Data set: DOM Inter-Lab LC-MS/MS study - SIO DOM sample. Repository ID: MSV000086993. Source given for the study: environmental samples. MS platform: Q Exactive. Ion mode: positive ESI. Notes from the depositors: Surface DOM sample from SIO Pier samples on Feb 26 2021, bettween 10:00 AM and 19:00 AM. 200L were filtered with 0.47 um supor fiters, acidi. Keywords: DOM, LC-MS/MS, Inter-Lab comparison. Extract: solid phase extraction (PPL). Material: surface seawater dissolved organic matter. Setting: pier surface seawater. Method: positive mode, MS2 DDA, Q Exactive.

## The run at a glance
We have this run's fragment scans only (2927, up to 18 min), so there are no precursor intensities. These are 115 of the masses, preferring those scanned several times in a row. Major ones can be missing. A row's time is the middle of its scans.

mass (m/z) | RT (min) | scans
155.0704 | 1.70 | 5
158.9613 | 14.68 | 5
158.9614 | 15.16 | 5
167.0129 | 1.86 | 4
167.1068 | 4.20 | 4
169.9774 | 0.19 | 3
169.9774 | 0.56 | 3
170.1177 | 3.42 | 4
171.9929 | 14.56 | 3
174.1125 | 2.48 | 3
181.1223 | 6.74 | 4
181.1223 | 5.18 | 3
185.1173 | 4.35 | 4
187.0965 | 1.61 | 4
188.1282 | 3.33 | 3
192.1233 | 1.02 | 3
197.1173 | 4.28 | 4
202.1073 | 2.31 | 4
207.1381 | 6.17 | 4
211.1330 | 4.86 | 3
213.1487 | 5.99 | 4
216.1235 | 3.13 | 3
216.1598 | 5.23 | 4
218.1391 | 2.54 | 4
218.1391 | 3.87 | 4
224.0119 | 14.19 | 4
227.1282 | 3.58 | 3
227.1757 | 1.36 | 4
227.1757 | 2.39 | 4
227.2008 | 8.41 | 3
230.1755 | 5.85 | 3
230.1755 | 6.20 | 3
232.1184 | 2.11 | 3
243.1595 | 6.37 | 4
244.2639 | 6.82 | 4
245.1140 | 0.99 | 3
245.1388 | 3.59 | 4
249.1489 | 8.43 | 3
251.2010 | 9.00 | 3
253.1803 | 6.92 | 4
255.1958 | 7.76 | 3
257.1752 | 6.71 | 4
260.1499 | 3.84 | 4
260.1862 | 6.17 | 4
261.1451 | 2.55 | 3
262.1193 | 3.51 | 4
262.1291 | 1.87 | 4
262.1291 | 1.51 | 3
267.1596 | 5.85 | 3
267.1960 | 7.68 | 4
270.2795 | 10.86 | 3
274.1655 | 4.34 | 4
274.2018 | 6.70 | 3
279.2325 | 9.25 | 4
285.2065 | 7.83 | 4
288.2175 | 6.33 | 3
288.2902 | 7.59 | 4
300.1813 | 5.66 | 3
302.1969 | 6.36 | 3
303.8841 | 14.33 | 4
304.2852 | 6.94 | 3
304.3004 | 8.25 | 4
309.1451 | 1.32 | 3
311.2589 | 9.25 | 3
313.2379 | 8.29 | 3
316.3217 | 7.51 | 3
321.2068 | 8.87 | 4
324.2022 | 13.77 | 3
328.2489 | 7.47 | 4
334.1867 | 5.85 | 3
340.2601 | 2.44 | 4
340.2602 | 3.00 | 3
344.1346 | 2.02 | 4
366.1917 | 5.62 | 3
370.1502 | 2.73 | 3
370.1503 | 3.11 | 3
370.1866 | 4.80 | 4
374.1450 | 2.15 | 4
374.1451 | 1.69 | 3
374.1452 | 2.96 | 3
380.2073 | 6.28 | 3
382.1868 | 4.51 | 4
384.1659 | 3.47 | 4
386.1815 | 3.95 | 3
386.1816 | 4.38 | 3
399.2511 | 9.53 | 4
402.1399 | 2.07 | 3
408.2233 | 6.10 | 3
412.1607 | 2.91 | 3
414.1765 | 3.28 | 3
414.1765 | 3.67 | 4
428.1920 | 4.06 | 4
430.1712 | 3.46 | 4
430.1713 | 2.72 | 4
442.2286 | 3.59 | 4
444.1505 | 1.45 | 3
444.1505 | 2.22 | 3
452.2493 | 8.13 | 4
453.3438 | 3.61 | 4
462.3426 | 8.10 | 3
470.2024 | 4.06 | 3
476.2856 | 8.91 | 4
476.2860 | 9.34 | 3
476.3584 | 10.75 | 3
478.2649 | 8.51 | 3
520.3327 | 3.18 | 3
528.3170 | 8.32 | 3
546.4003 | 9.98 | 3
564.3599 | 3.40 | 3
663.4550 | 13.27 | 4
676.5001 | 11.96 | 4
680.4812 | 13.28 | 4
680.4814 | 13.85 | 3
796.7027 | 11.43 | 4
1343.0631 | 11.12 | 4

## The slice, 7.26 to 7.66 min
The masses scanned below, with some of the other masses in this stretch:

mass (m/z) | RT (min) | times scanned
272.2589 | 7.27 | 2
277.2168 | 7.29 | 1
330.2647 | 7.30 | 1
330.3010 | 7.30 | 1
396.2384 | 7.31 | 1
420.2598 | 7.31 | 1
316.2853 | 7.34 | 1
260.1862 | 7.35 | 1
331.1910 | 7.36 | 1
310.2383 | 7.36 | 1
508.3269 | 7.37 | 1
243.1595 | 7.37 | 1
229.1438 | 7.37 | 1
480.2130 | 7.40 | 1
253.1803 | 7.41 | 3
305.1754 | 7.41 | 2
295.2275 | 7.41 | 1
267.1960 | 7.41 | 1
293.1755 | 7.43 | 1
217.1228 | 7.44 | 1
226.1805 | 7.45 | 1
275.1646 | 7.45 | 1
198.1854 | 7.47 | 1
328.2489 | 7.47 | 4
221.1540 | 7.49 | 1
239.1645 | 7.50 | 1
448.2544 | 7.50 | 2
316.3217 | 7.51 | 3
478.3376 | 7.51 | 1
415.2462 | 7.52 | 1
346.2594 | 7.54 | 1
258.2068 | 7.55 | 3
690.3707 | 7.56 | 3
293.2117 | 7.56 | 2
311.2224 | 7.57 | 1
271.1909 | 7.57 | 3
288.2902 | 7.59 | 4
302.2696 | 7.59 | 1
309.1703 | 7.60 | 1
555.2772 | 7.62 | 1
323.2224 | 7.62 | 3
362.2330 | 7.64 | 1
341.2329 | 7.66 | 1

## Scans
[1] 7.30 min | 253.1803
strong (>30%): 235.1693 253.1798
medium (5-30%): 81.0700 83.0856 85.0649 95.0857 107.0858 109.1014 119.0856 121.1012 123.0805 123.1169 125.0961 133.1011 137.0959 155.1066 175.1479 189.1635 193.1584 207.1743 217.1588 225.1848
The ion is C15H25O3+. Estimated probability 1.00.
Peaks:
- m/z 81.0700 C6H9+ (loss of C9H16O3)
- m/z 83.0856 C6H11+ (loss of C9H14O3)
- m/z 85.0649 C5H9O+ (loss of C10H16O2)
- m/z 95.0857 C7H11+ (loss of C8H14O3)
- m/z 107.0858 C8H11+ (loss of C7H14O3)
- m/z 109.1014 C8H13+ (loss of C7H12O3)
- m/z 119.0856 C9H11+ (loss of C6H14O3)
- m/z 123.1169 C9H15+ (loss of C6H10O3)
- m/z 125.0961 C8H13O+ (loss of C7H12O2)
- m/z 133.1011 C10H13+ (loss of C5H12O3)
- m/z 137.0959 C9H13O+ (loss of C6H12O2)
- m/z 155.1066 C9H15O2+ (loss of C6H10O)
- m/z 175.1479 C13H19+ (loss of C2H6O3)
- m/z 189.1635 C14H21+ (loss of CH2O2 + H2O)
- m/z 193.1584 C13H21O+ (loss of C2H4O2)
- m/z 207.1743 C14H23O+ (loss of CH2O2)
- m/z 217.1588 C15H21O+ (loss of 2 H2O)
- m/z 225.1848 C14H25O2+ (loss of CO)
- m/z 235.1693 C15H23O2+ (loss of H2O)
- m/z 253.1798 C15H25O3+ (precursor)

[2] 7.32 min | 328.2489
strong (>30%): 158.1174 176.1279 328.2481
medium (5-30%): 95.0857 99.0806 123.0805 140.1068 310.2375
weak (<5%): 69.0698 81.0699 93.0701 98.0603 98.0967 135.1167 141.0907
C18H33NO4, [M+H]+: CC(C)CC1NC(=O)CCCCCCCC(C)OC(=O)CC1O or an isomer (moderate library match).
Peaks:
- m/z 135.1167 C10H15+ (loss of C8H19NO4)
- m/z 140.1068 C8H14NO+ (loss of C10H20O3)
- m/z 158.1174 C8H16NO2+ (loss of C10H18O2)
- m/z 176.1279 C8H18NO3+ (loss of C10H16O)
- m/z 310.2375 C18H32NO3+ (loss of H2O)
- m/z 328.2481 C18H34NO4+ (precursor)

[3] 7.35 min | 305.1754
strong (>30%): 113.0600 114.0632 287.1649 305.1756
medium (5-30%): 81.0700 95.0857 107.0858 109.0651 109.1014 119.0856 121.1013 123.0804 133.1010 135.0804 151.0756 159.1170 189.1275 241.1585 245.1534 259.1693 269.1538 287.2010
The ion is C18H25O4+. Estimated probability 0.99.
Peaks:
- m/z 81.0700 C6H9+
- m/z 95.0857 C7H11+
- m/z 107.0858 C8H11+ (loss of C10H14O4)
- m/z 109.0651 C7H9O+ (loss of C11H16O3)
- m/z 109.1014 C8H13+ (loss of C10H12O4)
- m/z 113.0600 C6H9O2+ (loss of C12H16O2)
- m/z 119.0856 C9H11+ (loss of C9H14O4)
- m/z 133.1010 C10H13+ (loss of C8H12O4)
- m/z 135.0804 C9H11O+ (loss of C9H14O3)
- m/z 151.0756 C9H11O2+ (loss of C9H14O2)
- m/z 159.1170 C12H15+ (loss of C6H10O4)
- m/z 189.1275 C13H17O+ (loss of C5H8O3)
- m/z 241.1585 C17H21O+ (loss of CH2O2 + H2O)
- m/z 245.1534 C16H21O2+ (loss of C2H4O2)
- m/z 259.1693 C17H23O2+ (loss of CH2O2)
- m/z 269.1538 C18H21O2+ (loss of 2 H2O)
- m/z 287.1649 C18H23O3+ (loss of H2O)
- m/z 305.1756 C18H25O4+ (precursor)

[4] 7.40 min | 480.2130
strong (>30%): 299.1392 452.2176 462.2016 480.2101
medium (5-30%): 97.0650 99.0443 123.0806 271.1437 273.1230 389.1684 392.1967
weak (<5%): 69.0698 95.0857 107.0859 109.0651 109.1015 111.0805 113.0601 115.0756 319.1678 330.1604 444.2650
Formula candidates: C26H30N3O6+ 0.77. If right, neutral C26H29N3O6, [M+H]+. Assuming C26H30N3O6+: peaks explained: 462.2016 C26H28N3O5+, 452.2176 C25H30N3O5+, 392.1967 C23H26N3O3+, 330.1604 C21H20N3O+, 299.1392 C17H19N2O3+, 273.1230 C15H17N2O3+, 271.1437 C16H19N2O2+, 115.0756 C6H11O2+, 113.0601 C6H9O2+, 111.0805 C7H11O+, 109.1015 C8H13+, 109.0651 C7H9O+, 107.0859 C8H11+, 99.0443 C5H7O2+, 97.0650 C6H9O+, 95.0857 C7H11+, 69.0698 C5H9+. Losses from the precursor: H2O to 462.2016, CO to 452.2176.

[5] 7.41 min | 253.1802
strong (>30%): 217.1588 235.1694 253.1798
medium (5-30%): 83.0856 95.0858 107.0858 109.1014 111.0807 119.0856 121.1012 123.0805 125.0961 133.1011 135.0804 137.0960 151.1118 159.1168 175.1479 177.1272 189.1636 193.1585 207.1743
The ion is C15H25O3+. Estimated probability 1.00.
Peaks:
- m/z 83.0856 C6H11+ (loss of C9H14O3)
- m/z 95.0858 C7H11+ (loss of C8H14O3)
- m/z 107.0858 C8H11+ (loss of C7H14O3)
- m/z 109.1014 C8H13+ (loss of C7H12O3)
- m/z 111.0807 C7H11O+ (loss of C8H14O2)
- m/z 119.0856 C9H11+ (loss of C6H14O3)
- m/z 125.0961 C8H13O+ (loss of C7H12O2)
- m/z 133.1011 C10H13+ (loss of C5H12O3)
- m/z 135.0804 C9H11O+ (loss of C6H14O2)
- m/z 137.0960 C9H13O+ (loss of C6H12O2)
- m/z 151.1118 C10H15O+ (loss of C5H10O2)
- m/z 159.1168 C12H15+
- m/z 175.1479 C13H19+ (loss of C2H6O3)
- m/z 177.1272 C12H17O+ (loss of C3H8O2)
- m/z 189.1636 C14H21+ (loss of CH2O2 + H2O)
- m/z 193.1585 C13H21O+ (loss of C2H4O2)
- m/z 207.1743 C14H23O+ (loss of CH2O2)
- m/z 217.1588 C15H21O+ (loss of 2 H2O)
- m/z 235.1694 C15H23O2+ (loss of H2O)
- m/z 253.1798 C15H25O3+ (precursor)

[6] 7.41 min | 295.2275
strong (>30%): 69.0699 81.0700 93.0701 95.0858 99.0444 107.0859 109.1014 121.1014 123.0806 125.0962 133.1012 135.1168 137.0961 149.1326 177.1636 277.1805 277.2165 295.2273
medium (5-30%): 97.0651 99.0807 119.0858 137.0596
The ion is C18H31O3+. Estimated probability 1.00.
Peaks:
- m/z 69.0699 C5H9+
- m/z 81.0700 C6H9+
- m/z 93.0701 C7H9+
- m/z 95.0858 C7H11+
- m/z 97.0651 C6H9O+ (loss of C12H22O2)
- m/z 99.0444 C5H7O2+ (loss of C13H24O)
- m/z 99.0807 C6H11O+ (loss of C12H20O2)
- m/z 107.0859 C8H11+ (loss of C10H20O3)
- m/z 109.1014 C8H13+ (loss of C10H18O3)
- m/z 119.0858 C9H11+ (loss of C9H20O3)
- m/z 125.0962 C8H13O+ (loss of C10H18O2)
- m/z 133.1012 C10H13+ (loss of C8H18O3)
- m/z 135.1168 C10H15+ (loss of C8H16O3)
- m/z 137.0596 C8H9O2+ (loss of C10H22O)
- m/z 137.0961 C9H13O+ (loss of C9H18O2)
- m/z 149.1326 C11H17+ (loss of C7H14O3)
- m/z 177.1636 C13H21+ (loss of C5H10O3)
- m/z 277.2165 C18H29O2+ (loss of H2O)
- m/z 295.2273 C18H31O3+ (precursor)

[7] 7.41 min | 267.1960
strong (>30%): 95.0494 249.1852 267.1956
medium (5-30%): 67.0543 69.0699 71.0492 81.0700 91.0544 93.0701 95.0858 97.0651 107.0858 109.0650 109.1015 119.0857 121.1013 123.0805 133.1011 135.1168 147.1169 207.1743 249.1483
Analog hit: FA 18:2;O3 | [M+H-2H2O]+ | delta -26.0157 | -C2H2. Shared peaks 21, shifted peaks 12. Ion formula C16H27O3+. The scaffold is a hypothesis.
Peaks:
- m/z 67.0543 C5H7+
- m/z 69.0699 C5H9+ (loss of C11H18O3)
- m/z 71.0492 C4H7O+ (loss of C12H20O2)
- m/z 81.0700 C6H9+ (loss of C10H18O3)
- m/z 91.0544 C7H7+ (loss of C9H20O3)
- m/z 93.0701 C7H9+ (loss of C9H18O3)
- m/z 95.0494 C6H7O+ (loss of C10H20O2)
- m/z 95.0858 C7H11+ (loss of C9H16O3)
- m/z 97.0651 C6H9O+ (loss of C10H18O2)
- m/z 107.0858 C8H11+ (loss of C8H16O3)
- m/z 109.0650 C7H9O+ (loss of C9H18O2)
- m/z 109.1015 C8H13+ (loss of C8H14O3)
- m/z 119.0857 C9H11+ (loss of C7H16O3)
- m/z 133.1011 C10H13+ (loss of C6H14O3)
- m/z 135.1168 C10H15+ (loss of C6H12O3)
- m/z 147.1169 C11H15+ (loss of C5H12O3)
- m/z 249.1852 C16H25O2+ (loss of H2O)
- m/z 267.1956 C16H27O3+ (precursor)

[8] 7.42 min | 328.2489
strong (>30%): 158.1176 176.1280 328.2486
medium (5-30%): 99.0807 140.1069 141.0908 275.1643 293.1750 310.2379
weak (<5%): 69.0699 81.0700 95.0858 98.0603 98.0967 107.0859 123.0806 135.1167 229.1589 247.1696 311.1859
[M+H]+ of C18H33NO4; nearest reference CC(C)CC1NC(=O)CCCCCCCC(C)OC(=O)CC1O, or a close isomer.
Peaks:
- m/z 107.0859 C8H11+
- m/z 135.1167 C10H15+ (loss of C8H19NO4)
- m/z 140.1069 C8H14NO+ (loss of C10H20O3)
- m/z 158.1176 C8H16NO2+ (loss of C10H18O2)
- m/z 176.1280 C8H18NO3+ (loss of C10H16O)
- m/z 310.2379 C18H32NO3+ (loss of H2O)
- m/z 328.2486 C18H34NO4+ (precursor)

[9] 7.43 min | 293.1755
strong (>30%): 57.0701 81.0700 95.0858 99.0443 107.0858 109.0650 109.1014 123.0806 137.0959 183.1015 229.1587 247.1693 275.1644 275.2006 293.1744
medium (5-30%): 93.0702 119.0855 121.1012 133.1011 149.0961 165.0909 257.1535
The ion is C17H25O4+. Estimated probability 0.99.
Peaks:
- m/z 57.0701 C4H9+
- m/z 81.0700 C6H9+
- m/z 93.0702 C7H9+
- m/z 95.0858 C7H11+ (loss of C10H14O4)
- m/z 99.0443 C5H7O2+ (loss of C12H18O2)
- m/z 107.0858 C8H11+ (loss of C9H14O4)
- m/z 109.0650 C7H9O+ (loss of C10H16O3)
- m/z 109.1014 C8H13+ (loss of C9H12O4)
- m/z 119.0855 C9H11+ (loss of C8H14O4)
- m/z 133.1011 C10H13+ (loss of C7H12O4)
- m/z 137.0959 C9H13O+ (loss of C8H12O3)
- m/z 149.0961 C10H13O+ (loss of C7H12O3)
- m/z 165.0909 C10H13O2+ (loss of C7H12O2)
- m/z 183.1015 C10H15O3+ (loss of C7H10O)
- m/z 229.1587 C16H21O+ (loss of CH2O2 + H2O)
- m/z 247.1693 C16H23O2+ (loss of CH2O2)
- m/z 257.1535 C17H21O2+ (loss of 2 H2O)
- m/z 275.1644 C17H23O3+ (loss of H2O)
- m/z 293.1744 C17H25O4+ (precursor)

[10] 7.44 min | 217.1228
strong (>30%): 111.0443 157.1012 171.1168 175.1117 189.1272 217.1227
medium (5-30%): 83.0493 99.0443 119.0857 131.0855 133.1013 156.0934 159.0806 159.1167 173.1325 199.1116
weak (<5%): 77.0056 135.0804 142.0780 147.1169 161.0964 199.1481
The ion is C14H17O2+. Estimated probability 1.00.
Peaks:
- m/z 83.0493 C5H7O+ (loss of C9H10O)
- m/z 99.0443 C5H7O2+ (loss of C9H10)
- m/z 111.0443 C6H7O2+ (loss of C8H10)
- m/z 119.0857 C9H11+ (loss of C5H6O2)
- m/z 131.0855 C10H11+ (loss of C4H6O2)
- m/z 133.1013 C10H13+ (loss of C4H4O2)
- m/z 135.0804 C9H11O+ (loss of C5H6O)
- m/z 147.1169 C11H15+ (loss of C3H2O2)
- m/z 156.0934 C12H12+•
- m/z 157.1012 C12H13+ (loss of C2H4O2)
- m/z 159.0806 C11H11O+ (loss of C3H6O)
- m/z 159.1167 C12H15+ (loss of C2H2O2)
- m/z 161.0964 C11H13O+ (loss of C3H4O)
- m/z 171.1168 C13H15+ (loss of CH2O2)
- m/z 173.1325 C13H17+ (loss of CO2)
- m/z 175.1117 C12H15O+ (loss of C2H2O)
- m/z 189.1272 C13H17O+ (loss of CO)
- m/z 199.1116 C14H15O+ (loss of H2O)
- m/z 217.1227 C14H17O2+ (precursor)

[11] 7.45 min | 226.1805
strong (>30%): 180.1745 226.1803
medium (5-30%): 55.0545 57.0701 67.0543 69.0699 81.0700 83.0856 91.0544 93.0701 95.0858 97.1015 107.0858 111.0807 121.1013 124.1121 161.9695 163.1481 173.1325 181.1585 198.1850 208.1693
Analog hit: FA 13:1;O2 | [M+H-H2O]+ | delta -0.9840 | +HN -O. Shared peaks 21, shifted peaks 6. Ion formula C13H24NO2+. The scaffold is a hypothesis.
Peaks:
- m/z 55.0545 C4H7+ (loss of C9H17NO2)
- m/z 57.0701 C4H9+ (loss of C9H15NO2)
- m/z 67.0543 C5H7+ (loss of C8H17NO2)
- m/z 69.0699 C5H9+ (loss of C8H15NO2)
- m/z 81.0700 C6H9+ (loss of C7H15NO2)
- m/z 83.0856 C6H11+ (loss of C7H13NO2)
- m/z 93.0701 C7H9+ (loss of C6H15NO2)
- m/z 95.0858 C7H11+ (loss of C6H13NO2)
- m/z 97.1015 C7H13+ (loss of C6H11NO2)
- m/z 107.0858 C8H11+ (loss of C5H13NO2)
- m/z 111.0807 C7H11O+ (loss of C6H13NO)
- m/z 124.1121 C8H14N+ (loss of C5H10O2)
- m/z 163.1481 C12H19+ (loss of CH5NO2)
- m/z 180.1745 C12H22N+ (loss of CH2O2)
- m/z 181.1585 C12H21O+ (loss of CH3NO)
- m/z 226.1803 C13H24NO2+ (precursor)

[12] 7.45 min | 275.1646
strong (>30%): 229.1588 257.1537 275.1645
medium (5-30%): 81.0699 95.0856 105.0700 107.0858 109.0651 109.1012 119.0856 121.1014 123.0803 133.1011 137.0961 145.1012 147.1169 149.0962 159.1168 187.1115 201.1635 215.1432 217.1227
The ion is C17H23O3+. Estimated probability 1.00.
Peaks:
- m/z 81.0699 C6H9+ (loss of C11H14O3)
- m/z 95.0856 C7H11+ (loss of C10H12O3)
- m/z 105.0700 C8H9+ (loss of C9H14O3)
- m/z 107.0858 C8H11+ (loss of C9H12O3)
- m/z 109.0651 C7H9O+ (loss of C10H14O2)
- m/z 109.1012 C8H13+ (loss of C9H10O3)
- m/z 119.0856 C9H11+ (loss of C8H12O3)
- m/z 133.1011 C10H13+ (loss of C7H10O3)
- m/z 137.0961 C9H13O+ (loss of C8H10O2)
- m/z 145.1012 C11H13+ (loss of C6H10O3)
- m/z 147.1169 C11H15+ (loss of C6H8O3)
- m/z 149.0962 C10H13O+ (loss of C7H10O2)
- m/z 159.1168 C12H15+ (loss of C5H8O3)
- m/z 187.1115 C13H15O+ (loss of C4H8O2)
- m/z 201.1635 C15H21+ (loss of C2H2O3)
- m/z 215.1432 C15H19O+ (loss of C2H4O2)
- m/z 217.1227 C14H17O2+ (loss of C3H6O)
- m/z 229.1588 C16H21O+ (loss of CH2O2)
- m/z 257.1537 C17H21O2+ (loss of H2O)
- m/z 275.1645 C17H23O3+ (precursor)

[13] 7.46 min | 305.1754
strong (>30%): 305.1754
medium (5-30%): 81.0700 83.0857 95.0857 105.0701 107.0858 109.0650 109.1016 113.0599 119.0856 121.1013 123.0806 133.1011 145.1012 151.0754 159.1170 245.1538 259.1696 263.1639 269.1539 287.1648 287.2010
The ion is C18H25O4+. Estimated probability 0.99.
Peaks:
- m/z 81.0700 C6H9+
- m/z 83.0857 C6H11+
- m/z 95.0857 C7H11+
- m/z 105.0701 C8H9+
- m/z 107.0858 C8H11+ (loss of C10H14O4)
- m/z 109.0650 C7H9O+ (loss of C11H16O3)
- m/z 109.1016 C8H13+ (loss of C10H12O4)
- m/z 113.0599 C6H9O2+ (loss of C12H16O2)
- m/z 119.0856 C9H11+ (loss of C9H14O4)
- m/z 133.1011 C10H13+ (loss of C8H12O4)
- m/z 145.1012 C11H13+ (loss of C7H12O4)
- m/z 151.0754 C9H11O2+ (loss of C9H14O2)
- m/z 159.1170 C12H15+ (loss of C6H10O4)
- m/z 245.1538 C16H21O2+ (loss of C2H4O2)
- m/z 259.1696 C17H23O2+ (loss of CH2O2)
- m/z 263.1639 C16H23O3+ (loss of C2H2O)
- m/z 269.1539 C18H21O2+ (loss of 2 H2O)
- m/z 287.1648 C18H23O3+ (loss of H2O)
- m/z 305.1754 C18H25O4+ (precursor)

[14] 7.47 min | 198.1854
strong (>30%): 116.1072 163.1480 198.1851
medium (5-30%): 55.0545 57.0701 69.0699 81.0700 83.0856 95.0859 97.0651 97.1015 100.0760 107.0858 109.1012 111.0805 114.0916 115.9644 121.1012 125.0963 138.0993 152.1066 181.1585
The ion is C12H24NO+. Estimated probability 1.00.
Peaks:
- m/z 55.0545 C4H7+ (loss of C8H17NO)
- m/z 57.0701 C4H9+ (loss of C8H15NO)
- m/z 69.0699 C5H9+ (loss of C7H15NO)
- m/z 81.0700 C6H9+ (loss of C6H15NO)
- m/z 83.0856 C6H11+ (loss of C6H13NO)
- m/z 95.0859 C7H11+ (loss of C5H13NO)
- m/z 97.0651 C6H9O+ (loss of C6H15N)
- m/z 97.1015 C7H13+ (loss of C5H11NO)
- m/z 100.0760 C5H10NO+ (loss of C7H14)
- m/z 107.0858 C8H11+
- m/z 109.1012 C8H13+ (loss of C4H11NO)
- m/z 111.0805 C7H11O+ (loss of C5H13N)
- m/z 114.0916 C6H12NO+ (loss of C6H12)
- m/z 116.1072 C6H14NO+ (loss of C6H10)
- m/z 125.0963 C8H13O+ (loss of C4H11N)
- m/z 163.1480 C12H19+ (loss of H2O + NH3)
- m/z 181.1585 C12H21O+ (loss of NH3)
- m/z 198.1851 C12H24NO+ (precursor)

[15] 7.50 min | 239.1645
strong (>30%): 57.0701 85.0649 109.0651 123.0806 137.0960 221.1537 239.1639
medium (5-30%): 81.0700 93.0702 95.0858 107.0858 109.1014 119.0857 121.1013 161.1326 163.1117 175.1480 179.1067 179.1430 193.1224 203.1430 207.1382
The ion is C14H23O3+. Estimated probability 1.00.
Peaks:
- m/z 57.0701 C4H9+ (loss of C10H14O3)
- m/z 81.0700 C6H9+ (loss of C8H14O3)
- m/z 85.0649 C5H9O+ (loss of C9H14O2)
- m/z 93.0702 C7H9+ (loss of C7H14O3)
- m/z 95.0858 C7H11+ (loss of C7H12O3)
- m/z 107.0858 C8H11+ (loss of C6H12O3)
- m/z 109.0651 C7H9O+ (loss of C7H14O2)
- m/z 109.1014 C8H13+ (loss of C6H10O3)
- m/z 119.0857 C9H11+ (loss of C5H12O3)
- m/z 137.0960 C9H13O+ (loss of C5H10O2)
- m/z 161.1326 C12H17+ (loss of C2H6O3)
- m/z 163.1117 C11H15O+ (loss of C3H8O2)
- m/z 175.1480 C13H19+ (loss of CH2O2 + H2O)
- m/z 179.1067 C11H15O2+ (loss of C3H8O)
- m/z 179.1430 C12H19O+ (loss of C2H4O2)
- m/z 193.1224 C12H17O2+ (loss of C2H6O)
- m/z 203.1430 C14H19O+ (loss of 2 H2O)
- m/z 207.1382 C13H19O2+ (loss of CH4O)
- m/z 221.1537 C14H21O2+ (loss of H2O)
- m/z 239.1639 C14H23O3+ (precursor)

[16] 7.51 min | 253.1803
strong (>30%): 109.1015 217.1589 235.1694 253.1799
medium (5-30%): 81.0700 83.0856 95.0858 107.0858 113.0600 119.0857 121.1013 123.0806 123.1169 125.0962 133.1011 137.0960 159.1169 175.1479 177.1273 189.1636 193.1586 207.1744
The ion is C15H25O3+. Estimated probability 1.00.
Peaks:
- m/z 81.0700 C6H9+ (loss of C9H16O3)
- m/z 83.0856 C6H11+ (loss of C9H14O3)
- m/z 95.0858 C7H11+ (loss of C8H14O3)
- m/z 107.0858 C8H11+ (loss of C7H14O3)
- m/z 109.1015 C8H13+ (loss of C7H12O3)
- m/z 113.0600 C6H9O2+ (loss of C9H16O)
- m/z 119.0857 C9H11+ (loss of C6H14O3)
- m/z 123.1169 C9H15+ (loss of C6H10O3)
- m/z 125.0962 C8H13O+ (loss of C7H12O2)
- m/z 133.1011 C10H13+ (loss of C5H12O3)
- m/z 137.0960 C9H13O+ (loss of C6H12O2)
- m/z 159.1169 C12H15+
- m/z 175.1479 C13H19+ (loss of C2H6O3)
- m/z 177.1273 C12H17O+ (loss of C3H8O2)
- m/z 189.1636 C14H21+ (loss of CH2O2 + H2O)
- m/z 193.1586 C13H21O+ (loss of C2H4O2)
- m/z 207.1744 C14H23O+ (loss of CH2O2)
- m/z 217.1589 C15H21O+ (loss of 2 H2O)
- m/z 235.1694 C15H23O2+ (loss of H2O)
- m/z 253.1799 C15H25O3+ (precursor)

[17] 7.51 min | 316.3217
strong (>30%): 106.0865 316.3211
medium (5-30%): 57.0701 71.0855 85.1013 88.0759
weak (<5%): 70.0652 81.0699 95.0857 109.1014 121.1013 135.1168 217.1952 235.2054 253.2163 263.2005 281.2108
The ion is C19H42NO2+. Estimated probability 1.00.
Peaks:
- m/z 57.0701 C4H9+
- m/z 71.0855 C5H11+
- m/z 85.1013 C6H13+
- m/z 316.3211 C19H42NO2+ (precursor)

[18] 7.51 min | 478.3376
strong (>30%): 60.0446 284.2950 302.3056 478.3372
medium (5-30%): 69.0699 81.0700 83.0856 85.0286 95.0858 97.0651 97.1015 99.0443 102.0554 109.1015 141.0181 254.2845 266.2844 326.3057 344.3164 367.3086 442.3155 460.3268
The ion is C24H48NO8+. Estimated probability 0.97.
Peaks:
- m/z 60.0446 C2H6NO+
- m/z 69.0699 C5H9+
- m/z 81.0700 C6H9+
- m/z 83.0856 C6H11+
- m/z 85.0286 C4H5O2+
- m/z 95.0858 C7H11+
- m/z 97.0651 C6H9O+
- m/z 97.1015 C7H13+
- m/z 99.0443 C5H7O2+
- m/z 102.0554 C4H8NO2+
- m/z 109.1015 C8H13+
- m/z 141.0181 C6H5O4+
- m/z 254.2845 C17H36N+
- m/z 266.2844 C18H36N+
- m/z 284.2950 C18H38NO+ (loss of C6H10O7)
- m/z 302.3056 C18H40NO2+ (loss of C6H8O6)
- m/z 326.3057 C20H40NO2+ (loss of C4H8O6)
- m/z 344.3164 C20H42NO3+ (loss of C4H6O5)
- m/z 442.3155 C24H44NO6+ (loss of 2 H2O)
- m/z 460.3268 C24H46NO7+ (loss of H2O)
- m/z 478.3372 C24H48NO8+ (precursor)

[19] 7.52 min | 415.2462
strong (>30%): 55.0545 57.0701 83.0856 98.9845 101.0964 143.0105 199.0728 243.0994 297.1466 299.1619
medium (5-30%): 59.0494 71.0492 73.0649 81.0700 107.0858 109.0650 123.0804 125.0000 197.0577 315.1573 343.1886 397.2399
Likely formula C18H39O8P ([M+H]+, ion C18H40O8P+). Estimated probability 0.99.
Possible structures for C18H39O8P [M+H]+ (probability):
- bis(2-butoxyethyl) 2-(3-hydroxybutoxy)ethyl phosphate, CCCCOCCOP(=O)(OCCOCCCC)OCCOCCC(C)O: 0.07
- bis(2-butoxyethyl) 2-(4-hydroxybutoxy)ethyl phosphate, CCCCOCCOP(=O)(OCCOCCCC)OCCOCCCCO: 0.04
- not listed: 0.89
Peaks:
- m/z 55.0545 C4H7+
- m/z 57.0701 C4H9+
- m/z 59.0494 C3H7O+
- m/z 71.0492 C4H7O+
- m/z 73.0649 C4H9O+
- m/z 81.0700 C6H9+
- m/z 83.0856 C6H11+
- m/z 98.9845 H4O4P+
- m/z 101.0964 C6H13O+
- m/z 107.0858 C8H11+
- m/z 109.0650 C7H9O+
- m/z 125.0000 C2H6O4P+
- m/z 143.0105 C2H8O5P+
- m/z 197.0577 C6H14O5P+
- m/z 199.0728 C6H16O5P+
- m/z 243.0994 C8H20O6P+ (loss of C10H20O2)
- m/z 297.1466 C12H26O6P+ (loss of C6H14O2)
- m/z 299.1619 C12H28O6P+ (loss of C6H12O2)
- m/z 315.1573 C12H28O7P+ (loss of C6H12O)
- m/z 343.1886 C14H32O7P+ (loss of C4H8O)

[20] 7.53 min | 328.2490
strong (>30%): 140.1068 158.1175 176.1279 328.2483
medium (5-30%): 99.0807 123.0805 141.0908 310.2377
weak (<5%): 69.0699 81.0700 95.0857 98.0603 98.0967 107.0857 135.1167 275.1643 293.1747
C18H33NO4, [M+H]+: CC(C)CC1NC(=O)CCCCCCCC(C)OC(=O)CC1O or an isomer (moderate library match).
Peaks:
- m/z 107.0857 C8H11+
- m/z 135.1167 C10H15+ (loss of C8H19NO4)
- m/z 140.1068 C8H14NO+ (loss of C10H20O3)
- m/z 158.1175 C8H16NO2+ (loss of C10H18O2)
- m/z 176.1279 C8H18NO3+ (loss of C10H16O)
- m/z 310.2377 C18H32NO3+ (loss of H2O)
- m/z 328.2483 C18H34NO4+ (precursor)

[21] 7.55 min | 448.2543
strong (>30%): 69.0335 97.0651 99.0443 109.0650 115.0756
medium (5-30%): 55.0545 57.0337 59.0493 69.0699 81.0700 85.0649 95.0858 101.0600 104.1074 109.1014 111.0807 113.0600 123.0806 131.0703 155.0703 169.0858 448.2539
Formula candidates: C21H38NO9+ 0.84. Assuming C21H38NO9+: fragments: 169.0858 C9H13O3+, 155.0703 C8H11O3+, 131.0703 C6H11O3+, 115.0756 C6H11O2+, 113.0600 C6H9O2+, 111.0807 C7H11O+, 109.1014 C8H13+, 109.0650 C7H9O+, 101.0600 C5H9O2+, 99.0443 C5H7O2+, 97.0651 C6H9O+, 95.0858 C7H11+, 85.0649 C5H9O+, 81.0700 C6H9+, 69.0699 C5H9+, 69.0335 C4H5O+, 59.0493 C3H7O+, 57.0337 C3H5O+, 55.0545 C4H7+.

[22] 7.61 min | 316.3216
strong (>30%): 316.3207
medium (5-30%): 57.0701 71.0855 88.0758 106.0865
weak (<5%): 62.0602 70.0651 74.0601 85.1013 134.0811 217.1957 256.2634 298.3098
The ion is C19H42NO2+. Estimated probability 1.00.
Peaks:
- m/z 57.0701 C4H9+
- m/z 71.0855 C5H11+
- m/z 85.1013 C6H13+
- m/z 256.2634 C16H34NO+ (loss of C3H8O)
- m/z 316.3207 C19H42NO2+ (precursor)

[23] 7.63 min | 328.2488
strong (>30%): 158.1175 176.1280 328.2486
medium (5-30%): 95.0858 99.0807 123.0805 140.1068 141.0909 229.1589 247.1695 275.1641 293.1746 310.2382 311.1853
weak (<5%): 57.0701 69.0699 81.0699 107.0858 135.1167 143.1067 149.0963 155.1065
The ion is C18H34NO4+. Estimated probability 1.00.
Peaks:
- m/z 81.0699 C6H9+
- m/z 95.0858 C7H11+
- m/z 99.0807 C6H11O+
- m/z 107.0858 C8H11+
- m/z 140.1068 C8H14NO+ (loss of C10H20O3)
- m/z 141.0909 C8H13O2+ (loss of C10H21NO2)
- m/z 143.1067 C8H15O2+ (loss of C10H19NO2)
- m/z 149.0963 C10H13O+
- m/z 155.1065 C9H15O2+ (loss of C9H19NO2)
- m/z 158.1175 C8H16NO2+ (loss of C10H18O2)
- m/z 176.1280 C8H18NO3+ (loss of C10H16O)
- m/z 229.1589 C16H21O+
- m/z 247.1695 C16H23O2+
- m/z 310.2382 C18H32NO3+ (loss of H2O)
- m/z 328.2486 C18H34NO4+ (precursor)

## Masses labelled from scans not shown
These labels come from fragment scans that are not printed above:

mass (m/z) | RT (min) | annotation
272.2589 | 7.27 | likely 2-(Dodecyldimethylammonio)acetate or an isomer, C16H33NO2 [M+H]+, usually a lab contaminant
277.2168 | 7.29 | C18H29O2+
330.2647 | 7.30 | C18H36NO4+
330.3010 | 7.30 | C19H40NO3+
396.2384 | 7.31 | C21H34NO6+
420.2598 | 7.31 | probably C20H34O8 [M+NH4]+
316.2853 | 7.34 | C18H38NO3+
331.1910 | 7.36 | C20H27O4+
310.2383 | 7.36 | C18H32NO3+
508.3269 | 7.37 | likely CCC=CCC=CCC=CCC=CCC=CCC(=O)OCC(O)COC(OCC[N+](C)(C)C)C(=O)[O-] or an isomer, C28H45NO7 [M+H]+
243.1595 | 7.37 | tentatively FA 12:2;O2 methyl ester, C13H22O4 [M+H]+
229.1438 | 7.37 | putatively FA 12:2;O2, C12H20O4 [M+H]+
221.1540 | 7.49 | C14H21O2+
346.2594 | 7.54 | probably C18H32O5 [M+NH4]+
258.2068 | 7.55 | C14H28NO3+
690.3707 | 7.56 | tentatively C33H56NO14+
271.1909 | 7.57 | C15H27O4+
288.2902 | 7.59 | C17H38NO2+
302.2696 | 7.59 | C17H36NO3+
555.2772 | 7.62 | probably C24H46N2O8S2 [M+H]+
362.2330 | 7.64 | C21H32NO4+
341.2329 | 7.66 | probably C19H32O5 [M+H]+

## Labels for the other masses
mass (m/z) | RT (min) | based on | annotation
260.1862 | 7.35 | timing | probably [M+NH4]+ of the molecule that gives 243.1595 (tentatively FA 12:2;O2 methyl ester)
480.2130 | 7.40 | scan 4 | unassigned
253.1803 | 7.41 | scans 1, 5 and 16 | C15H25O3+
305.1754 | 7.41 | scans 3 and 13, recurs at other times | C18H25O4+ (perhaps background, or a peak's tail)
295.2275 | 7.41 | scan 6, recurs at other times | C18H31O3+ (perhaps background, or a peak's tail)
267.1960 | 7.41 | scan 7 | C16H27O3+
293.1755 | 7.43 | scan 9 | C17H25O4+
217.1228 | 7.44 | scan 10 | C14H17O2+
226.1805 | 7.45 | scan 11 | C13H24NO2+
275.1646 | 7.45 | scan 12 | C17H23O3+
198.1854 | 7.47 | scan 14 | C12H24NO+
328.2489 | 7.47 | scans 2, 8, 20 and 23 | tentatively CC(C)CC1NC(=O)CCCCCCCC(C)OC(=O)CC1O or an isomer, C18H33NO4 [M+H]+
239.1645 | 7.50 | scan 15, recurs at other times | C14H23O3+ (perhaps background, or a peak's tail)
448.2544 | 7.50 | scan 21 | unassigned
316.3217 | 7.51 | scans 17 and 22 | C19H42NO2+
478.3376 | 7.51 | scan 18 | C24H48NO8+
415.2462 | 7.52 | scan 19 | probably C18H39O8P [M+H]+
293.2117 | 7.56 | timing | probably [M+H-2H2O]+ of the molecule that gives 346.2594 (C18H32O5)
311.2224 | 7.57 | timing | probably [M+H-H2O]+ of the molecule that gives 346.2594 (C18H32O5)
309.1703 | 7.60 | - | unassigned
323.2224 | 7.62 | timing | probably [M+H-H2O]+ of the molecule that gives 341.2329 (C19H32O5)

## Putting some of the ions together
- At 7.37 min, 2 masses probably come from one molecule, tentatively FA 12:2;O2 methyl ester (C13H22O4): 243.1595 [M+H]+ and 260.1862 [M+NH4]+.
- At 7.54 min, 3 masses probably come from one molecule, C18H32O5: 346.2594 [M+NH4]+, 311.2224 [M+H-H2O]+ and 293.2117 [M+H-2H2O]+.
- At 7.66 min, 2 masses probably come from one molecule, C19H32O5: 341.2329 [M+H]+ and 323.2224 [M+H-H2O]+.